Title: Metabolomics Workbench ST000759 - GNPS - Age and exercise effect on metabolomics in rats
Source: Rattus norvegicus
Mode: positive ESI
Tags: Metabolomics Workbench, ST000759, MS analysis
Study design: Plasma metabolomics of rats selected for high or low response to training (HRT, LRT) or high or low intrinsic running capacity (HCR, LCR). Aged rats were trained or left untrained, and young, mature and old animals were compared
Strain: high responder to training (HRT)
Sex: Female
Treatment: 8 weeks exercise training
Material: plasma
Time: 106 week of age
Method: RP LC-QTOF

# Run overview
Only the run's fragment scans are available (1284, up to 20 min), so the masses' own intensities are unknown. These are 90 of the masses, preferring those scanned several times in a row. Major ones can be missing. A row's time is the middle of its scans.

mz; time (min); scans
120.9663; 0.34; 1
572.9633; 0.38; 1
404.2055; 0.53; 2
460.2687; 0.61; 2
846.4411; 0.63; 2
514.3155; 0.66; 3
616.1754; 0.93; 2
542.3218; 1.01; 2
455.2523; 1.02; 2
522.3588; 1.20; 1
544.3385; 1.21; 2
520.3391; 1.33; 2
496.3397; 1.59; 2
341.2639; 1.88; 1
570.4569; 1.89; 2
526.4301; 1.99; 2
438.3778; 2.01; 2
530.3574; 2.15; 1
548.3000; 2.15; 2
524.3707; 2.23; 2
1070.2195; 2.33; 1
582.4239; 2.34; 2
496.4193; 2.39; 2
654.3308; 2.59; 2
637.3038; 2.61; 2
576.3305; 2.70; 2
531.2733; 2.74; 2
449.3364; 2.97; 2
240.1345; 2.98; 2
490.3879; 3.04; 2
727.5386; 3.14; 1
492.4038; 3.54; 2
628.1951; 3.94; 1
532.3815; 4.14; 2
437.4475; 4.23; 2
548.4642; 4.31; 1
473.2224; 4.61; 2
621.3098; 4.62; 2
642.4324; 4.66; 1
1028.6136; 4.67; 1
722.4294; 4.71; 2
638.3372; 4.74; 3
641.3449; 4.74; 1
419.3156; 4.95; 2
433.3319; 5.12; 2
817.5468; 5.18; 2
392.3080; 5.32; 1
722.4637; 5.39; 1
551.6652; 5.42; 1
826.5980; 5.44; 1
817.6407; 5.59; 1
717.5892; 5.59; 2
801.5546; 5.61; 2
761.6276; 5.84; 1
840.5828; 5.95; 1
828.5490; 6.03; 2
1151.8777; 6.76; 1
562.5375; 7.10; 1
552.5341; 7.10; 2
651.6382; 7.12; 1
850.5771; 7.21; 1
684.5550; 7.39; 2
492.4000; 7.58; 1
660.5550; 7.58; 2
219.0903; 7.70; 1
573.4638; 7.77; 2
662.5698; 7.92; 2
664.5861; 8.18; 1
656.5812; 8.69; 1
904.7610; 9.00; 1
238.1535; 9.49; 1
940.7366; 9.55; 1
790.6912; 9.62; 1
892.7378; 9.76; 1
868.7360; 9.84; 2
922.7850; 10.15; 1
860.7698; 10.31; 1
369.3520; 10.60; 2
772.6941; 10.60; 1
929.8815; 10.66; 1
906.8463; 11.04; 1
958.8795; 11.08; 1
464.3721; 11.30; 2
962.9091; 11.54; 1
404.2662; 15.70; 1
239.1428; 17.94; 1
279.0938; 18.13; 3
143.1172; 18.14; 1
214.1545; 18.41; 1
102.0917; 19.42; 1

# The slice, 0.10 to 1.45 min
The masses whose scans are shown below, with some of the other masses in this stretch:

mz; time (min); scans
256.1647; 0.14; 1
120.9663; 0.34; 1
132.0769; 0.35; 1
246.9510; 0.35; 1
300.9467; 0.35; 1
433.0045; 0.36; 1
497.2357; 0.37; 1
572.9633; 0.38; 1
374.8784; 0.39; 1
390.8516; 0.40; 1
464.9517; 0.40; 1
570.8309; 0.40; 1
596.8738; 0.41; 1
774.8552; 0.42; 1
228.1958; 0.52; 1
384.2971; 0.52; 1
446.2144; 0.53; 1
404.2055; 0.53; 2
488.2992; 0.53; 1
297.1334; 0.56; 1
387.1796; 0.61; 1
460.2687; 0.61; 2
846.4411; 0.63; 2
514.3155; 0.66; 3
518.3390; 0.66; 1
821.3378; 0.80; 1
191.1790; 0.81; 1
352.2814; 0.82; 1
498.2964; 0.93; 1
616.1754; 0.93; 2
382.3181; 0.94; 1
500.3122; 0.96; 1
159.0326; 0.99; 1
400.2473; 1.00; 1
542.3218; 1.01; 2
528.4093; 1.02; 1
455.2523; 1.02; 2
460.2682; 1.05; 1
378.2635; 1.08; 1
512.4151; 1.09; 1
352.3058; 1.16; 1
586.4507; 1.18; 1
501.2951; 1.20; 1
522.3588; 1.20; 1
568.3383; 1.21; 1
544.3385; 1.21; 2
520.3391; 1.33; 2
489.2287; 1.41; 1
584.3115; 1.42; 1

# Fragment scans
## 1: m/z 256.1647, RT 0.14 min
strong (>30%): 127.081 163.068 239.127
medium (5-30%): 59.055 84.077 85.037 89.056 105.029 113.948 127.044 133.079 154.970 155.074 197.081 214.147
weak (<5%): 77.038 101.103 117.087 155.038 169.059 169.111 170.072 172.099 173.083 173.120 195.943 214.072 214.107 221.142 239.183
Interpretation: Tentative composition C12H22N3O3+. This scan alone may not settle the call.

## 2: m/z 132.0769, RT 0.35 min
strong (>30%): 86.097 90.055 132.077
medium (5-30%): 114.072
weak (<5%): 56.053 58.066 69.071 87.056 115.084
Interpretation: The ion is C4H10N3O2+.

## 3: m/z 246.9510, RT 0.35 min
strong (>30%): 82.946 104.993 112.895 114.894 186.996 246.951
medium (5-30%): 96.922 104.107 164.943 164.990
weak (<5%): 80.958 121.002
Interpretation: Likely inorganic or metal-containing ion. (p = 0.80)

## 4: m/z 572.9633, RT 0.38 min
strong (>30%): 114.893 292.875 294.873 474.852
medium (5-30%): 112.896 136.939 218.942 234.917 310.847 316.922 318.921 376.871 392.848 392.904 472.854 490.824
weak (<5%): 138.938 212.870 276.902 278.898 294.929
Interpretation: Likely inorganic or metal-containing ion. (p = 0.80)

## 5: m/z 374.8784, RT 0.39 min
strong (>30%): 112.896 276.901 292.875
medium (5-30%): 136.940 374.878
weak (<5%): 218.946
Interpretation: Likely inorganic or metal-containing ion. (p = 0.80)

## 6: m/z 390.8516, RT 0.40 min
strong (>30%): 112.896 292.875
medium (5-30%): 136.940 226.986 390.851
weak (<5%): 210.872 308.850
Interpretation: Likely inorganic or metal-containing ion. (p = 0.80)

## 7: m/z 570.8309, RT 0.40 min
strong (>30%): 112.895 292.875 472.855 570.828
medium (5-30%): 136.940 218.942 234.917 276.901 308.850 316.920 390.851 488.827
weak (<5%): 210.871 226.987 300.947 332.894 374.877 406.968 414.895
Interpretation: Likely inorganic or metal-containing ion. (p = 0.80)

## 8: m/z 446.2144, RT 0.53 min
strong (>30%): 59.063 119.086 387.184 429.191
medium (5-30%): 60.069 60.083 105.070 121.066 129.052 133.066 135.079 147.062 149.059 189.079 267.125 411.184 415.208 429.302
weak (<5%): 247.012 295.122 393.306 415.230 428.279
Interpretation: Losses from the precursor: NH3 to 429.191. By mass alone: 119.086 C9H11+, 105.070 C8H9+.

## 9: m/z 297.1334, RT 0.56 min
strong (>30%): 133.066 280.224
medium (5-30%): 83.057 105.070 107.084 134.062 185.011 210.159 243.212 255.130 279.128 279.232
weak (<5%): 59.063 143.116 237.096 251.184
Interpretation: Ion C15H21O6+, likely [M+H]+ of C15H20O6; structure open. This scan alone may not settle the call. (p = 0.88).
Peak assignments: 105.070: C8H9+ | 133.066: C9H9O+

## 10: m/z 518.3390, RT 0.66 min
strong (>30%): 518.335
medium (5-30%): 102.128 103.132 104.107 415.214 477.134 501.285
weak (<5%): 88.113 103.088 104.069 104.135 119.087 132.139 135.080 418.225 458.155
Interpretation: By mass alone: 132.139 C7H18NO+, 104.107 C5H14NO+, 102.128 C6H16N+, 88.113 C5H14N+. Possible markers: 104.107 (choline).

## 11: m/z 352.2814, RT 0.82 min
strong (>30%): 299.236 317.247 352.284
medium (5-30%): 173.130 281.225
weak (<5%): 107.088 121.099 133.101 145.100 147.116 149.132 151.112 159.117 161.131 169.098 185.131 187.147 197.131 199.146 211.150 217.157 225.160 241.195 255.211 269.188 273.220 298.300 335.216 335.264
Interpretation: Ion C21H38NO3+, likely [M+NH4]+ of C21H34O3; structure open. (p = 0.89). Class: Steroids and steroid derivatives.
Candidates for C21H34O3 [M+NH4]+, with the chance of each: 5alpha-pregnan-3alpha,11beta-diol-20-one, CC(=O)C1CCC2C3CCC4CC(O)CCC4(C)C3C(O)CC12C 0.14 | CC(=O)C1CCC2C3CC(O)C4CC(O)CCC4(C)C3CCC12C 0.10 | 3alpha,12alpha-Dihydroxy-5beta-pregnan-20-one, CC(=O)C1CCC2C3CCC4CC(O)CCC4(C)C3CC(O)C12C 0.04 | CC(=O)C1(O)CCC2C3CCC4CC(O)CCC4(C)C3CCC21C 0.04 | not listed 0.68
Peak assignments: 133.101: C10H13+ | 147.116: C11H15+ | 151.112: C10H15O+ | 159.117: C12H15+ | 241.195: C18H25+ | 255.211: C19H27+ | 273.220: C19H29O+ | 281.225: C21H29+ | 299.236: C21H31O+ (2 H2O + NH3 lost) | 317.247: C21H33O2+ (H2O + NH3 lost) | 352.284: C21H38NO3+ (precursor)

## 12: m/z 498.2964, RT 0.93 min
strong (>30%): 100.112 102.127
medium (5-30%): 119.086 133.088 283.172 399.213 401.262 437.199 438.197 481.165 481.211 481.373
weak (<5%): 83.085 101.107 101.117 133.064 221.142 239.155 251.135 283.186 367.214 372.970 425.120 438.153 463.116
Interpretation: By mass alone: 119.086 C9H11+, 102.127 C6H16N+, 100.112 C6H14N+.

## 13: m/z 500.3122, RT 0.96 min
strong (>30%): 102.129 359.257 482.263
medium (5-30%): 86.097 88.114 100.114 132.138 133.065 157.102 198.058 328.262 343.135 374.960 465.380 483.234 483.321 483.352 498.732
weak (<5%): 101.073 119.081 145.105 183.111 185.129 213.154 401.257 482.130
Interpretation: By mass alone: 157.102 C12H13+, 132.138 C7H18NO+, 102.129 C6H16N+, 86.097 C5H12N+.

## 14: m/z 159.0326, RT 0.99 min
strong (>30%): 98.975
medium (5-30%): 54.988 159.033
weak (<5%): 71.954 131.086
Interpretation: Likely inorganic or metal-containing ion. (p = 0.80)

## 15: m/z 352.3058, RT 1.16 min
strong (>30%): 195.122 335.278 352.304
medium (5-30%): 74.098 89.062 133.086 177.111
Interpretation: Tentative composition C18H42NO5+. This spectrum alone may not be enough to confirm it. (p = 0.58).
Candidates for C18H38O5 [M+NH4]+, with the chance of each: 2-[2-[2-(2-decoxyethoxy)ethoxy]ethoxy]ethanol, CCCCCCCCCCOCCOCCOCCOCCO 0.17 | 2-[2-[2-(2-decan-2-yloxyethoxy)ethoxy]ethoxy]ethanol, CCCCCCCCC(C)OCCOCCOCCOCCO 0.10 | not listed 0.73
Peak assignments: 335.278: C18H39O5+ (NH3 lost) | 352.304: C18H42NO5+ (precursor)

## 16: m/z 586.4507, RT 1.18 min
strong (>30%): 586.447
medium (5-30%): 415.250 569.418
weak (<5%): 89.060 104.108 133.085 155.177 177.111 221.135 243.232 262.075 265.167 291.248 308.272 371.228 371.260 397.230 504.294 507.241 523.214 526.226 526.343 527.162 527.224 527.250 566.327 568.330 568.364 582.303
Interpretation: By mass alone: 104.108 C5H14NO+, 89.060 C4H9O2+. Possible markers: 89.060 (polyethylene glycol unit).

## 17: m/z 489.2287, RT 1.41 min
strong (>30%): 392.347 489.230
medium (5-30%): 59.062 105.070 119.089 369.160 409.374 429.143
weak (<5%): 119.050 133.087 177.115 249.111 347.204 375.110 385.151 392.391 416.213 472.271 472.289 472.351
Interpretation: By mass alone: 133.087 C6H13O3+, 105.070 C8H9+.

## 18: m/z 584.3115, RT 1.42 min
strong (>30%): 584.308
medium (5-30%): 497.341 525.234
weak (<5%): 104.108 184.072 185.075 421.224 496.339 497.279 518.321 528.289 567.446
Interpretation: Tentative composition C28H52KNO7P+. Another ion of the same compound would help confirm this. (p = 0.73).
Peak assignments: 104.108: C5H14NO+ | 497.279: C25H47KO5P+ (C3H5NO2 lost) | 497.341: C28H50O5P+ (H2KNO2 lost) | 584.308: C28H52KNO7P+ (precursor)

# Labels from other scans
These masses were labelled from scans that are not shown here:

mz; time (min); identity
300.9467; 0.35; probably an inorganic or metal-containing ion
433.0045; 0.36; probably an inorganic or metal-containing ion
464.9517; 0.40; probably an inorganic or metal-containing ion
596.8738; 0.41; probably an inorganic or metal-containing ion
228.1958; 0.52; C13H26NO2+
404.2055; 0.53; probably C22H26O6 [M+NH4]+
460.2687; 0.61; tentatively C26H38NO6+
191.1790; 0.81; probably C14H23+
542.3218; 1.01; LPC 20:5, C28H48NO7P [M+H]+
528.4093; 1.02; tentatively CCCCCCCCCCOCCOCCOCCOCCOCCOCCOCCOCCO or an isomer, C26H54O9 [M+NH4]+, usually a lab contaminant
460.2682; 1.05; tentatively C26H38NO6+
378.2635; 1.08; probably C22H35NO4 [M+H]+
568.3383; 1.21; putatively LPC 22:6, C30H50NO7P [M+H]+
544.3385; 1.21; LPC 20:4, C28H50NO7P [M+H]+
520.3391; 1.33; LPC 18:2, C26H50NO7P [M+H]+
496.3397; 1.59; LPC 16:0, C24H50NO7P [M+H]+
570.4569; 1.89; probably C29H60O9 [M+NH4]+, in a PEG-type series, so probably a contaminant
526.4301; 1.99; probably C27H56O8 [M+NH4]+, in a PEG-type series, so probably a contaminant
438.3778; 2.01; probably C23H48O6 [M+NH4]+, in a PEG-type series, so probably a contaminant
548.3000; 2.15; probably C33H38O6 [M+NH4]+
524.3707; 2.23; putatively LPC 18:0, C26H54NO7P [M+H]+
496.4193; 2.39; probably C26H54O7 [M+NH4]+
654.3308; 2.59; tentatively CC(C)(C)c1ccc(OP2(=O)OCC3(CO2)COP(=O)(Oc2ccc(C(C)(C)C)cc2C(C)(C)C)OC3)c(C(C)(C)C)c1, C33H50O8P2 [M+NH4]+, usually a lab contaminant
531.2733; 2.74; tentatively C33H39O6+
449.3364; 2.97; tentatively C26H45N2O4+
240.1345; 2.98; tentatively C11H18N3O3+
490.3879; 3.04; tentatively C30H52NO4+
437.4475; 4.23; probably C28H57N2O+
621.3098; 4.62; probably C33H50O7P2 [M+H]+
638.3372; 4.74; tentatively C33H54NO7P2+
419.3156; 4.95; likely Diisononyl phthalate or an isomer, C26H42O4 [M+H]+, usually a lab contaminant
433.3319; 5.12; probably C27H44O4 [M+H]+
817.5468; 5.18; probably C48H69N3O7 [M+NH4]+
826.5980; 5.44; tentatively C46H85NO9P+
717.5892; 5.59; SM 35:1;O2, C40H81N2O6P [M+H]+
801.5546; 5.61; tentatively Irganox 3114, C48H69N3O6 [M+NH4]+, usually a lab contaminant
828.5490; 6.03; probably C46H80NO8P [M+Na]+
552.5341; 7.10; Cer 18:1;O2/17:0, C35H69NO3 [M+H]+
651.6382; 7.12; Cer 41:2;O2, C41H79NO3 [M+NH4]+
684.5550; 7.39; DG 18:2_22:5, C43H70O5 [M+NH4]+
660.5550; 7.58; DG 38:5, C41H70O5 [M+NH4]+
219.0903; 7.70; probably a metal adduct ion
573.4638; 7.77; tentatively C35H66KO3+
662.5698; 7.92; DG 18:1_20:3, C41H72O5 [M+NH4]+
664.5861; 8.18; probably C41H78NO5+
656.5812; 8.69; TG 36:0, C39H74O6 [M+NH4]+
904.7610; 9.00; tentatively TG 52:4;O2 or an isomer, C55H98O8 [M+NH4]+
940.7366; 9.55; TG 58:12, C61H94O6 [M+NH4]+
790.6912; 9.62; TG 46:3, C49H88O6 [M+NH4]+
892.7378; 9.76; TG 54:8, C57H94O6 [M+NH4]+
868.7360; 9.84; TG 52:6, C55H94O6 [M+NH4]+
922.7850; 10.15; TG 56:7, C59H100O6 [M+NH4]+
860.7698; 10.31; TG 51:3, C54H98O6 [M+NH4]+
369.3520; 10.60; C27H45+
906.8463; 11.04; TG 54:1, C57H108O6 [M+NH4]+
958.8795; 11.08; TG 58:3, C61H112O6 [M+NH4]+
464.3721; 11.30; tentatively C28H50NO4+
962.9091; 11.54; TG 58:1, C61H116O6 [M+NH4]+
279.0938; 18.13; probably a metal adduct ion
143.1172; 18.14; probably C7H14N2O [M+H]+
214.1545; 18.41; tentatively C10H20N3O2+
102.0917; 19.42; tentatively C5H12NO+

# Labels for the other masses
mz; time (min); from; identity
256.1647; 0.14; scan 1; tentatively C12H22N3O3+
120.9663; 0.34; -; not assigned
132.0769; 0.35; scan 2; probably C4H10N3O2+
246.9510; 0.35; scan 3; probably an inorganic or metal-containing ion
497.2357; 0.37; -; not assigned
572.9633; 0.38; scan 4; probably an inorganic or metal-containing ion
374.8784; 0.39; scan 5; probably an inorganic or metal-containing ion
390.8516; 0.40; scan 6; probably an inorganic or metal-containing ion
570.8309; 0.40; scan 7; probably an inorganic or metal-containing ion
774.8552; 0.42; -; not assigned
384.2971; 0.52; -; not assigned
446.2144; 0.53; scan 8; not assigned
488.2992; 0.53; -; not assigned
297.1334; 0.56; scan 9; probably C15H20O6 [M+H]+
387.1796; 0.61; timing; probably [M+H]+ of the molecule that gives 404.2055 (C22H26O6)
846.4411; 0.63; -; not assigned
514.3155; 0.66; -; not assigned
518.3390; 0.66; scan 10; not assigned
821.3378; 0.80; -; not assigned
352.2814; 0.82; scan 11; probably C21H34O3 [M+NH4]+
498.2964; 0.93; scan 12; not assigned
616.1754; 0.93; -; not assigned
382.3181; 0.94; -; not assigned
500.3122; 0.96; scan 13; not assigned
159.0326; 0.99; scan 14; probably an inorganic or metal-containing ion
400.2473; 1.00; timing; probably [M+Na]+ of the molecule that gives 378.2635 (C22H35NO4)
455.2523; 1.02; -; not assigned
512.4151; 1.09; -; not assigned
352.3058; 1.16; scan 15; tentatively C18H42NO5+, in a PEG-type series, so probably a contaminant
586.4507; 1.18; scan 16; not assigned
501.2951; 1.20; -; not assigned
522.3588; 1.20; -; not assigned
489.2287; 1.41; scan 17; not assigned
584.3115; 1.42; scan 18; tentatively C28H52KNO7P+
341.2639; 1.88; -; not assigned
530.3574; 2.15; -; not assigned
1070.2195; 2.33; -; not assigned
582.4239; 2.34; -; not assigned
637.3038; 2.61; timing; probably [M+H]+ of the molecule that gives 654.3308 (C33H50O8P2), usually a lab contaminant
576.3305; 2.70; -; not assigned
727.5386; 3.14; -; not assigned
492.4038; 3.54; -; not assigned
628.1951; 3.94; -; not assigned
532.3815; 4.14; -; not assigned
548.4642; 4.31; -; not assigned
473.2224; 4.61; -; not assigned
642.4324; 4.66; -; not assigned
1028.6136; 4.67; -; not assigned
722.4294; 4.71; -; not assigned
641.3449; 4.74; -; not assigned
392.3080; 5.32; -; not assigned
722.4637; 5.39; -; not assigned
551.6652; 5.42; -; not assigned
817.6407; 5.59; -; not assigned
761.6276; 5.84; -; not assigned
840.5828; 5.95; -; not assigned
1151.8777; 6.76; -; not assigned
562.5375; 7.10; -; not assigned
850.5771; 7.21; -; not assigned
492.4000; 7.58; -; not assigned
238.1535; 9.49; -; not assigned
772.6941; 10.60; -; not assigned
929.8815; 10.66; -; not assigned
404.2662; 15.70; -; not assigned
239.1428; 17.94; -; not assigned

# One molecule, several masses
- At 0.53 min, 2 masses probably come from one molecule, C22H26O6: 404.2055 [M+NH4]+ and 387.1796 [M+H]+.
- At 1.08 min, 2 masses probably come from one molecule, C22H35NO4: 378.2635 [M+H]+ and 400.2473 [M+Na]+.
- At 2.59 min, 2 masses probably come from one molecule, tentatively CC(C)(C)c1ccc(OP2(=O)OCC3(CO2)COP(=O)(Oc2ccc(C(C)(C)C)cc2C(C)(C)C)OC3)c(C(C)(C)C)c1 (C33H50O8P2), usually a lab contaminant: 654.3308 [M+NH4]+ and 637.3038 [M+H]+.